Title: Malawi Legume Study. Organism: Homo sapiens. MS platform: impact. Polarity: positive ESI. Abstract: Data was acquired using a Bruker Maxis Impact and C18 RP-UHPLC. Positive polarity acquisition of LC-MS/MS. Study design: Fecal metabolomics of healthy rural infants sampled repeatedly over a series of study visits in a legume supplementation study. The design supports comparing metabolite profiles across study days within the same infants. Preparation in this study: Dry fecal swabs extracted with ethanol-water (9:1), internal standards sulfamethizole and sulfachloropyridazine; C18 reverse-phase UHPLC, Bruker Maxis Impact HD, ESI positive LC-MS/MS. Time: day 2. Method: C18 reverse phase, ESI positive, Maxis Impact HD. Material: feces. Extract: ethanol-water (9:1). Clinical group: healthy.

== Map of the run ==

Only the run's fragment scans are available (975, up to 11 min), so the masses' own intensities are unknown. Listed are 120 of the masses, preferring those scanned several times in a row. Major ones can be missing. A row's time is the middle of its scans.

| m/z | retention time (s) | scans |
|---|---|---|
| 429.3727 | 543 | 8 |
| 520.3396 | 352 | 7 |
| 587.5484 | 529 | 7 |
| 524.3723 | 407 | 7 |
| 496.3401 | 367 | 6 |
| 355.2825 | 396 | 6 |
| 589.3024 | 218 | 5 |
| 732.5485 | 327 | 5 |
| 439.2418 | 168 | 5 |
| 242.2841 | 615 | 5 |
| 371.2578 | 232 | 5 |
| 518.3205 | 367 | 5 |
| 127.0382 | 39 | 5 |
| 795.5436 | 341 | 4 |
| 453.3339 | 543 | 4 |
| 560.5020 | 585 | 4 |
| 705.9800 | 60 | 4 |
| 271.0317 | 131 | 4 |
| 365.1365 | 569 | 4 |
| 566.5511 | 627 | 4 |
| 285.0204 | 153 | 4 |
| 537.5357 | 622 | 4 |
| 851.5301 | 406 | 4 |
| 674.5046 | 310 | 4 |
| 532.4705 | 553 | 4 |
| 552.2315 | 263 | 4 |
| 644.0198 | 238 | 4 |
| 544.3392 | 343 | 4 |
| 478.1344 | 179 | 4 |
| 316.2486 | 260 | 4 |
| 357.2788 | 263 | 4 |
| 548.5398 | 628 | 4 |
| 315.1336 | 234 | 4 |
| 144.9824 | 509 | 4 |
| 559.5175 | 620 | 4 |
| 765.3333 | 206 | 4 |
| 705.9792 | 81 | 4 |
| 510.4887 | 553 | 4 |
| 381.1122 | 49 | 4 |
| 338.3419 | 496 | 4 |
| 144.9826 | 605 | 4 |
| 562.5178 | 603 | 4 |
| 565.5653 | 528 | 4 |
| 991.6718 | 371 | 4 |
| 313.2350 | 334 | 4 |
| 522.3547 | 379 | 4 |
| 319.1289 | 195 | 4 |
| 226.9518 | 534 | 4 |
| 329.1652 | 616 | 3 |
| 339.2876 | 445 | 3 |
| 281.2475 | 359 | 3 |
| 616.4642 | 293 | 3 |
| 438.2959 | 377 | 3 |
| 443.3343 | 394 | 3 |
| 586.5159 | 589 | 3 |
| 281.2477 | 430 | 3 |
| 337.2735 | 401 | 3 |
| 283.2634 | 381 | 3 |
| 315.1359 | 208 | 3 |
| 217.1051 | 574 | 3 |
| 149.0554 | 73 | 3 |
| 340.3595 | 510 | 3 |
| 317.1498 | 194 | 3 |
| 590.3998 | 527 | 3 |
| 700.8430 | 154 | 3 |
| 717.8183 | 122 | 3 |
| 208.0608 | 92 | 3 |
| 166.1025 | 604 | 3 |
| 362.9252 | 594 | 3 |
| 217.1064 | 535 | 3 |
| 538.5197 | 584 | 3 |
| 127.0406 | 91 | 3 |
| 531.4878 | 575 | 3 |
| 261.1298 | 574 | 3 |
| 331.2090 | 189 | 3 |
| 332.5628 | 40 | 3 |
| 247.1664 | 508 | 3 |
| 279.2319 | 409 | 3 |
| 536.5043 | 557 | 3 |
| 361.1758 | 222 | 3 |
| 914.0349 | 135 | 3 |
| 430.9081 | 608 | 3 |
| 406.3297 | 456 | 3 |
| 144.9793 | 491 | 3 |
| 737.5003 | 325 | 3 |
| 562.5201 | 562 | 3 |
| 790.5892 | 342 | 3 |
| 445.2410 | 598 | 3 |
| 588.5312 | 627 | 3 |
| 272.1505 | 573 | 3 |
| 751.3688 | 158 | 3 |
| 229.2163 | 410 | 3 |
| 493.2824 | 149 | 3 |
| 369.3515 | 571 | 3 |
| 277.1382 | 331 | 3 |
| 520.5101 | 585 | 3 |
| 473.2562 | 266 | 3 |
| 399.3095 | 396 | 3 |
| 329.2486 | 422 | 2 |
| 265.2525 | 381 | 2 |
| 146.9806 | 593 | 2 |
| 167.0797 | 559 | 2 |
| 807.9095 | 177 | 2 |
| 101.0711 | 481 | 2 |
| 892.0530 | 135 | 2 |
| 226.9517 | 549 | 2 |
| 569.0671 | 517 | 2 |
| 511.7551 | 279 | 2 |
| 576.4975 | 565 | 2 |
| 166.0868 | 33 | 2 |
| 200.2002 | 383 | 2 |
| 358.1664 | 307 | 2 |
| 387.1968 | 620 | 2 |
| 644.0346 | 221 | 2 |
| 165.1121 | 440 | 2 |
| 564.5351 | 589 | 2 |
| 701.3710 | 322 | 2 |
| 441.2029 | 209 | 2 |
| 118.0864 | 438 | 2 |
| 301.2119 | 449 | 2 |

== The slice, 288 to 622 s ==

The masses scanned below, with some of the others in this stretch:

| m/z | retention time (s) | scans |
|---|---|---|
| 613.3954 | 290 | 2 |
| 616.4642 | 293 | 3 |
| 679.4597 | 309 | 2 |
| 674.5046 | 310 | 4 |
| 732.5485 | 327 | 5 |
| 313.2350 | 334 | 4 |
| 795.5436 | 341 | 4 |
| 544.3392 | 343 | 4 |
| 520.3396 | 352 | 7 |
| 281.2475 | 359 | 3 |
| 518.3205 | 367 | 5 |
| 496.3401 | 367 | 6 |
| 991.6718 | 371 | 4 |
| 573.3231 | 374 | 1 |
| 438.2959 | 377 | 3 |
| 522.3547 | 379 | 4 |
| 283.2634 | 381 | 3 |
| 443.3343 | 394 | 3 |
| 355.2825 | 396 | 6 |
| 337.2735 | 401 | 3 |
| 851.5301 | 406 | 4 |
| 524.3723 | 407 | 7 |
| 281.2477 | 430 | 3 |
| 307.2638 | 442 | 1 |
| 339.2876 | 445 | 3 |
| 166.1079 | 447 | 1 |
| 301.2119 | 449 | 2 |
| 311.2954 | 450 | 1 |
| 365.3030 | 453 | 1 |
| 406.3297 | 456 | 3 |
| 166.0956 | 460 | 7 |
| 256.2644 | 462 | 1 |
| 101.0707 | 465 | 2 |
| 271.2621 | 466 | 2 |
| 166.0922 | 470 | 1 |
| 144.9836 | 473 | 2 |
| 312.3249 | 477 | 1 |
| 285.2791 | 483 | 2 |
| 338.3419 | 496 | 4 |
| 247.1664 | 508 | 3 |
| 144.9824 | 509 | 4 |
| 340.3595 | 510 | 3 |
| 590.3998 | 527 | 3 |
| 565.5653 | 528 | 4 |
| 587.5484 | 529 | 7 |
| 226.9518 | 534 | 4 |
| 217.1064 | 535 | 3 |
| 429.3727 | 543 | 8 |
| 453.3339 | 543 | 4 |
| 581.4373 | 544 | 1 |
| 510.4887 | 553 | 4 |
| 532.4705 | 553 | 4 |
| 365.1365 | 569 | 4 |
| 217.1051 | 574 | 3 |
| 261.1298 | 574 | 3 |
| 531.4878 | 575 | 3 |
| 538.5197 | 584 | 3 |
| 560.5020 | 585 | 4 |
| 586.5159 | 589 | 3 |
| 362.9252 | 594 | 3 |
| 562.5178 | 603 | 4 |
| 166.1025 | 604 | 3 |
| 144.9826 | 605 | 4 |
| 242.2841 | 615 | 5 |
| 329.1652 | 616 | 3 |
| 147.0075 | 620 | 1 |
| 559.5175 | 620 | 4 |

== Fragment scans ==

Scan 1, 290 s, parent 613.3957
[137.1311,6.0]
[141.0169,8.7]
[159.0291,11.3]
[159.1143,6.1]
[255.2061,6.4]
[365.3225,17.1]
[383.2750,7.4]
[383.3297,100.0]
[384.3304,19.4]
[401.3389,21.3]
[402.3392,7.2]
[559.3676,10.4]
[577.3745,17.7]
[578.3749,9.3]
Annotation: Neutral losses: 2 H2O to 577.3745. [M+H]+ of C33H56O10; a weak lead is cholestane-3,7,12,25-tetrol-3-glucuronide, CC(CCCC(C)(C)O)C1CCC2C3C(O)CC4CC(OC5OC(C(=O)O)C(O)C(O)C5O)CCC4(C)C3CC(O)C12C or something close to it. Likely class: Steroids and steroid derivatives.
Chance of each structure for C33H56O10 [M+H]+: cholestane-3,7,12,25-tetrol-3-glucuronide, CC(CCCC(C)(C)O)C1CCC2C3C(O)CC4CC(OC5OC(C(=O)O)C(O)C(O)C5O)CCC4(C)C3CC(O)C12C: 0.19; none of these: 0.81

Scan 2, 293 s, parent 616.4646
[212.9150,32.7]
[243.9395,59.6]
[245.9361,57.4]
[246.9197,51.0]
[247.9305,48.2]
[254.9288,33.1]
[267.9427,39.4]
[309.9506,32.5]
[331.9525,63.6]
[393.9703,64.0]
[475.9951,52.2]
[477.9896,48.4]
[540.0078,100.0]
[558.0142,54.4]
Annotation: Best ion formula, uncertain: C30H66NO11+. This scan alone may not settle the call. Much of the strong signal is not assigned to this ion.

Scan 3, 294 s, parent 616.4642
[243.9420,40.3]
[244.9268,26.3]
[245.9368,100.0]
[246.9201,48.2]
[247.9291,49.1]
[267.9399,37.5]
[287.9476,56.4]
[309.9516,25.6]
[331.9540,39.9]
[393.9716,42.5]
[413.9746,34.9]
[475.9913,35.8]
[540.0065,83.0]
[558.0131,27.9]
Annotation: Best ion formula, uncertain: C30H66NO11+. This scan alone may not settle the call. Much of the strong signal is not assigned to this ion.

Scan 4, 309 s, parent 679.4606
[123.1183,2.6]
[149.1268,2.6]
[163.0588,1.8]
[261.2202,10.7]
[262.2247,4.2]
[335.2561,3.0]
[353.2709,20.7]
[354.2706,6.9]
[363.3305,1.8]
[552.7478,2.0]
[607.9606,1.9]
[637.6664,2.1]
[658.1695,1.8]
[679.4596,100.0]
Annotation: Best ion formula, uncertain: C33H68NaO12+. This ion alone may not settle the call.

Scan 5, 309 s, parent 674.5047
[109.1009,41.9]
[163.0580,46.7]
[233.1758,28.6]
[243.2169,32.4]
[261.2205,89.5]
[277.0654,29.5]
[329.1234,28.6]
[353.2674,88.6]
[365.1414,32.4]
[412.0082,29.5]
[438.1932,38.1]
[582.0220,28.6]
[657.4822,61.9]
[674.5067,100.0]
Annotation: Best ion formula, uncertain: C33H72NO12+. This scan alone may not settle the call.

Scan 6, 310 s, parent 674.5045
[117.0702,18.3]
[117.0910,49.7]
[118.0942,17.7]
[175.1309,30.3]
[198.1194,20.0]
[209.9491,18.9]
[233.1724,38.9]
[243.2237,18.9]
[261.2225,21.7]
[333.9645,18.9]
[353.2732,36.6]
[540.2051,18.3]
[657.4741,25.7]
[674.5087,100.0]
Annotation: Neutral losses: NH3 to 657.4741. Best ion formula, uncertain: C33H72NO12+. This scan alone may not settle the call.

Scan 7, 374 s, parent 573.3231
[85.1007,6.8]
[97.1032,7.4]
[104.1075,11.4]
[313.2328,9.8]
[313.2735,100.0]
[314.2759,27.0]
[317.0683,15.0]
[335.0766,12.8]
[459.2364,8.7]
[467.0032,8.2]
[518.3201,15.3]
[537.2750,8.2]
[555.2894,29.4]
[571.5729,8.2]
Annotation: Small ions: 104.1075 C5H14NO+, 85.1007 C6H13+. Formula: undetermined. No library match.

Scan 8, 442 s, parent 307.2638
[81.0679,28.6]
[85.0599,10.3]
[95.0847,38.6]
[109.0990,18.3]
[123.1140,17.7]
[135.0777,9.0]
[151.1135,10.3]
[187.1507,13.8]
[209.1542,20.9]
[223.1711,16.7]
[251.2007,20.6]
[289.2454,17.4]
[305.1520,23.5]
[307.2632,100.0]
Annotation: Neutral losses: C4H8 to 251.2007. A weak lead: FA 20:3, C20H34O2, [M+H]+.

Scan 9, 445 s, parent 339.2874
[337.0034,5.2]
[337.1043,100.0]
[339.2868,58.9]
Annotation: Best ion formula, uncertain: C21H39O3+. This scan alone may not settle the call. Much of the strong signal is not assigned to this ion.

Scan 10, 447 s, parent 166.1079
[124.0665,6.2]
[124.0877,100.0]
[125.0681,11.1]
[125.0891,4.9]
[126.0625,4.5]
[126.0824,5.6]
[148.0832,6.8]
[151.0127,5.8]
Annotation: Formula: undetermined. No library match.

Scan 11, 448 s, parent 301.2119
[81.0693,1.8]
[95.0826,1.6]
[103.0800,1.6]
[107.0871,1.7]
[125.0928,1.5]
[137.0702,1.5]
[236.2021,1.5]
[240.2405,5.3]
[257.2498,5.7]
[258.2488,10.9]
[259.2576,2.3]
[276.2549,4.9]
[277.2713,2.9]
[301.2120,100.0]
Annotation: Small ions: 81.0693 C6H9+. Formula: undetermined. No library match.

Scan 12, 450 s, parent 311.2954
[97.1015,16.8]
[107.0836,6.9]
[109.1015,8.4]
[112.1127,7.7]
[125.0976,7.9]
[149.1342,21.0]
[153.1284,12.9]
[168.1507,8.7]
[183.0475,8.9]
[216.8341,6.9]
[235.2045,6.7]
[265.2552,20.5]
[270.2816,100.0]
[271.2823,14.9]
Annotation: Best ion formula, uncertain: C20H39O2+. Much of the strong signal is not assigned to this ion.

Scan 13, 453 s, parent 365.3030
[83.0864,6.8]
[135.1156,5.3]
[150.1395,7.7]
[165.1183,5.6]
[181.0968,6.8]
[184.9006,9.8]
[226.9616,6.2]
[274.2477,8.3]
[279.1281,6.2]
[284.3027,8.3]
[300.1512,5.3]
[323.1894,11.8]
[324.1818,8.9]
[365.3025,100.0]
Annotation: Best ion formula, uncertain: C23H41O3+. This scan alone may not settle the call.

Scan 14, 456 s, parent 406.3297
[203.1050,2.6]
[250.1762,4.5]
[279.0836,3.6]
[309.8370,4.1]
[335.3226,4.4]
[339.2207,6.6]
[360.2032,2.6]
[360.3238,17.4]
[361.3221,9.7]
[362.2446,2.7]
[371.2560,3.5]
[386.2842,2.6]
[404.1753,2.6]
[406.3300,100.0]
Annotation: Neutral losses: CH2O2 to 360.3238. The ion is C25H44NO3+. This scan alone may not settle the call.

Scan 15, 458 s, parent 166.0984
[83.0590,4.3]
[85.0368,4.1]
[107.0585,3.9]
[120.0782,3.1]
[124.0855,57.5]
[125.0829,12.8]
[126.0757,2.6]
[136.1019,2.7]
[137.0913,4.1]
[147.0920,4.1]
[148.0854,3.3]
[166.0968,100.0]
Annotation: C8H12N3O+; most likely C8H11N3O as [M+H]+. No structure assigned. This scan alone may not settle the call.

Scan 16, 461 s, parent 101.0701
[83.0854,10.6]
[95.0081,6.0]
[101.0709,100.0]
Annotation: The ion is C4H9N2O+. This scan alone may not settle the call.

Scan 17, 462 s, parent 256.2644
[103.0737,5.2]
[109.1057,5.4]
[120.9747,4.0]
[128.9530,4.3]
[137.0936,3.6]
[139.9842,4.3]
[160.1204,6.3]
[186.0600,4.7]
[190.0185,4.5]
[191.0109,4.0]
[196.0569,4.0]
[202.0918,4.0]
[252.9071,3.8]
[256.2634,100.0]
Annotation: Best ion formula, uncertain: C16H34NO+. This scan alone may not settle the call.

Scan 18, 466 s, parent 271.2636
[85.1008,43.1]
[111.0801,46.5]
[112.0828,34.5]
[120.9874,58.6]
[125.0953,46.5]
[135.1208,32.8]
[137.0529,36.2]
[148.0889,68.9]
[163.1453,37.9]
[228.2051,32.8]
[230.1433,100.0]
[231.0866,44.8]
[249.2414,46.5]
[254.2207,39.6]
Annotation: Best ion formula, uncertain: C17H35O2+. This scan alone may not settle the call.

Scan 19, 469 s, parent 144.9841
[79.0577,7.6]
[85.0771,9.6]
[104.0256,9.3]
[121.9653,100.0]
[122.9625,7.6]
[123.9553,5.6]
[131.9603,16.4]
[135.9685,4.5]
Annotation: Best ion formula, uncertain: C5H2N2NaS+. This scan alone may not settle the call. Much of the strong signal is not assigned to this ion.

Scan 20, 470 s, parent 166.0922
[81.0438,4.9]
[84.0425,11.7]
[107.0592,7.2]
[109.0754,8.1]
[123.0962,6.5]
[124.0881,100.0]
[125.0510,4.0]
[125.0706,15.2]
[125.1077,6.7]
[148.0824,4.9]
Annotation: Formula: undetermined. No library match.

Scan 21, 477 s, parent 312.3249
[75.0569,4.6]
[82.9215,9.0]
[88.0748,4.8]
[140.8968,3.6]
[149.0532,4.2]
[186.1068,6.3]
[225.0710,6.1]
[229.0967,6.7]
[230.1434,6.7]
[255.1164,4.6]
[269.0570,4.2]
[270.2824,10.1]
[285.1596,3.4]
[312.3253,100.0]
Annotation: Best ion formula, uncertain: C20H42NO+. This scan alone may not settle the call.

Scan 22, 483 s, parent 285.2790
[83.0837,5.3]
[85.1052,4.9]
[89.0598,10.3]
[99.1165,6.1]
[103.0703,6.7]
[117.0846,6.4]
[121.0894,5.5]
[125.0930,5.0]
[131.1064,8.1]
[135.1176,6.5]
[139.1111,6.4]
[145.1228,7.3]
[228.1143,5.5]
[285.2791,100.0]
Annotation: Best ion formula, uncertain: C18H37O2+.

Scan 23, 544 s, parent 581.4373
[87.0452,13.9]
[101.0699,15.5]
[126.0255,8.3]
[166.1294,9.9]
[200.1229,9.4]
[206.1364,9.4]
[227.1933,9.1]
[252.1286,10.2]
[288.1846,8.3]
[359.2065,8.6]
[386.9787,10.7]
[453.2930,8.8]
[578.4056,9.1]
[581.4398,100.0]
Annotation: Best ion formula, uncertain: C32H62NaO7+. This ion alone may not settle the call.

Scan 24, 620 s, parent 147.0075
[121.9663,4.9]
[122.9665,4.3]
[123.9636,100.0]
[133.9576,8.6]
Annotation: Reads as inorganic or metal-containing ion.

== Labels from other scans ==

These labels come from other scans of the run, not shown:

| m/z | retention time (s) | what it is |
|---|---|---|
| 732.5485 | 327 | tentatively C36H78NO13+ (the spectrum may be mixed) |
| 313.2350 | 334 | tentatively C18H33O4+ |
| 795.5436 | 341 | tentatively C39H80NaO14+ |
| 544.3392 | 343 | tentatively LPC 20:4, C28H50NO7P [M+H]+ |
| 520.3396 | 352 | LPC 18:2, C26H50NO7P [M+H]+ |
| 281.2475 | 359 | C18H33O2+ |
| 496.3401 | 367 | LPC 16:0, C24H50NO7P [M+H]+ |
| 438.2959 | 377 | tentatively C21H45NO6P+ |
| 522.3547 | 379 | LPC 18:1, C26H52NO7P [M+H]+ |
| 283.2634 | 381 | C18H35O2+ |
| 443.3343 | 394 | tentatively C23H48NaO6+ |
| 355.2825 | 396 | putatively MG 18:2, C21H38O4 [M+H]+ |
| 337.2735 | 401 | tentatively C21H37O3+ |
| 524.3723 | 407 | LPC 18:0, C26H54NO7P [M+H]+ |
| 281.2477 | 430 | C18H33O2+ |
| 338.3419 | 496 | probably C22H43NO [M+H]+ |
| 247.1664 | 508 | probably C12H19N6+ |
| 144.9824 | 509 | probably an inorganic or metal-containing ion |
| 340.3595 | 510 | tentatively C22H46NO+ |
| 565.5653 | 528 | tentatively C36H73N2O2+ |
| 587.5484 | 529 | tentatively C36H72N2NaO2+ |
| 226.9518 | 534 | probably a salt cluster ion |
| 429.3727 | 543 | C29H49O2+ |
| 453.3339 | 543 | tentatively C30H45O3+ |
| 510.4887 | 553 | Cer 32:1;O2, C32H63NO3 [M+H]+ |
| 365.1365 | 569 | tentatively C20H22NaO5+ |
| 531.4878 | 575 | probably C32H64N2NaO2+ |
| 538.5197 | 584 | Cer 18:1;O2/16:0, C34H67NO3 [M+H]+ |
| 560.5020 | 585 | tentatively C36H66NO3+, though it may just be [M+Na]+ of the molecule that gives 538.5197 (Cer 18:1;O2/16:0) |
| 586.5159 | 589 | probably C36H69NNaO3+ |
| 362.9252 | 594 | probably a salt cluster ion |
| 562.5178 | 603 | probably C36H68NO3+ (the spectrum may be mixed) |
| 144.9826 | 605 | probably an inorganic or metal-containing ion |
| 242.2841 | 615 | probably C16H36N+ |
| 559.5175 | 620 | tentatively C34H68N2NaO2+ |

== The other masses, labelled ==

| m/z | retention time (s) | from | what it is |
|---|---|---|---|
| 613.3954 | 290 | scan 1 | tentatively cholestane-3,7,12,25-tetrol-3-glucuronide or an isomer, C33H56O10 [M+H]+ |
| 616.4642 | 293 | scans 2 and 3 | tentatively C30H66NO11+ (the spectrum may be mixed) |
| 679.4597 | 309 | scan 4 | tentatively C33H68NaO12+ |
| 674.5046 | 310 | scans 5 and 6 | tentatively C33H72NO12+ |
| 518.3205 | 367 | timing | probably [M+Na]+ of the molecule that gives 496.3401 (LPC 16:0) |
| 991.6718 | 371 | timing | probably [2M+H]+ of the molecule that gives 496.3401 (LPC 16:0) |
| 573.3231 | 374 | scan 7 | no label |
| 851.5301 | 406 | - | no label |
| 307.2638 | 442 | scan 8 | tentatively FA 20:3, C20H34O2 [M+H]+ |
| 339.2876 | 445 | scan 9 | tentatively C21H39O3+ (the spectrum may be mixed) |
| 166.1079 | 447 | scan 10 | no label |
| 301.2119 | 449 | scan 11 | no label |
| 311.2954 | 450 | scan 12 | tentatively C20H39O2+ (the spectrum may be mixed) |
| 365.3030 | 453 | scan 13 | tentatively C23H41O3+ |
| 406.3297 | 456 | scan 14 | probably C25H44NO3+ |
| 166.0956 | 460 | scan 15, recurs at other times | probably C8H11N3O [M+H]+ (perhaps background, or a peak's tail) |
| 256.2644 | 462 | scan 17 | tentatively C16H34NO+ |
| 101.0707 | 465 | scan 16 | probably C4H9N2O+ |
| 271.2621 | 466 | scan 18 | tentatively C17H35O2+ |
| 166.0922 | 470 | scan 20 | no label |
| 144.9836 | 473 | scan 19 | tentatively C5H2N2NaS+ (the spectrum may be mixed) |
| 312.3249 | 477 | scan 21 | tentatively C20H42NO+ |
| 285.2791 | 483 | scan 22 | tentatively C18H37O2+ |
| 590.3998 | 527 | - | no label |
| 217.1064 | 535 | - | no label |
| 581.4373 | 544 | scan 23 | tentatively C32H62NaO7+ |
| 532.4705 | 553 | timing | probably [M+Na]+ of the molecule that gives 510.4887 (Cer 32:1;O2) |
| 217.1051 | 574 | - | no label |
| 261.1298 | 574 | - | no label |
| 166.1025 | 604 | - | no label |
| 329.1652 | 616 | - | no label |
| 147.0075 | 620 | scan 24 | probably an inorganic or metal-containing ion |

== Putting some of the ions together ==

- At 367 s, 3 masses probably come from one molecule, LPC 16:0 (C24H50NO7P): 496.3401 [M+H]+, 518.3205 [M+Na]+ and 991.6718 [2M+H]+.
- At 553 s, 2 masses probably come from one molecule, Cer 32:1;O2 (C32H63NO3): 510.4887 [M+H]+ and 532.4705 [M+Na]+.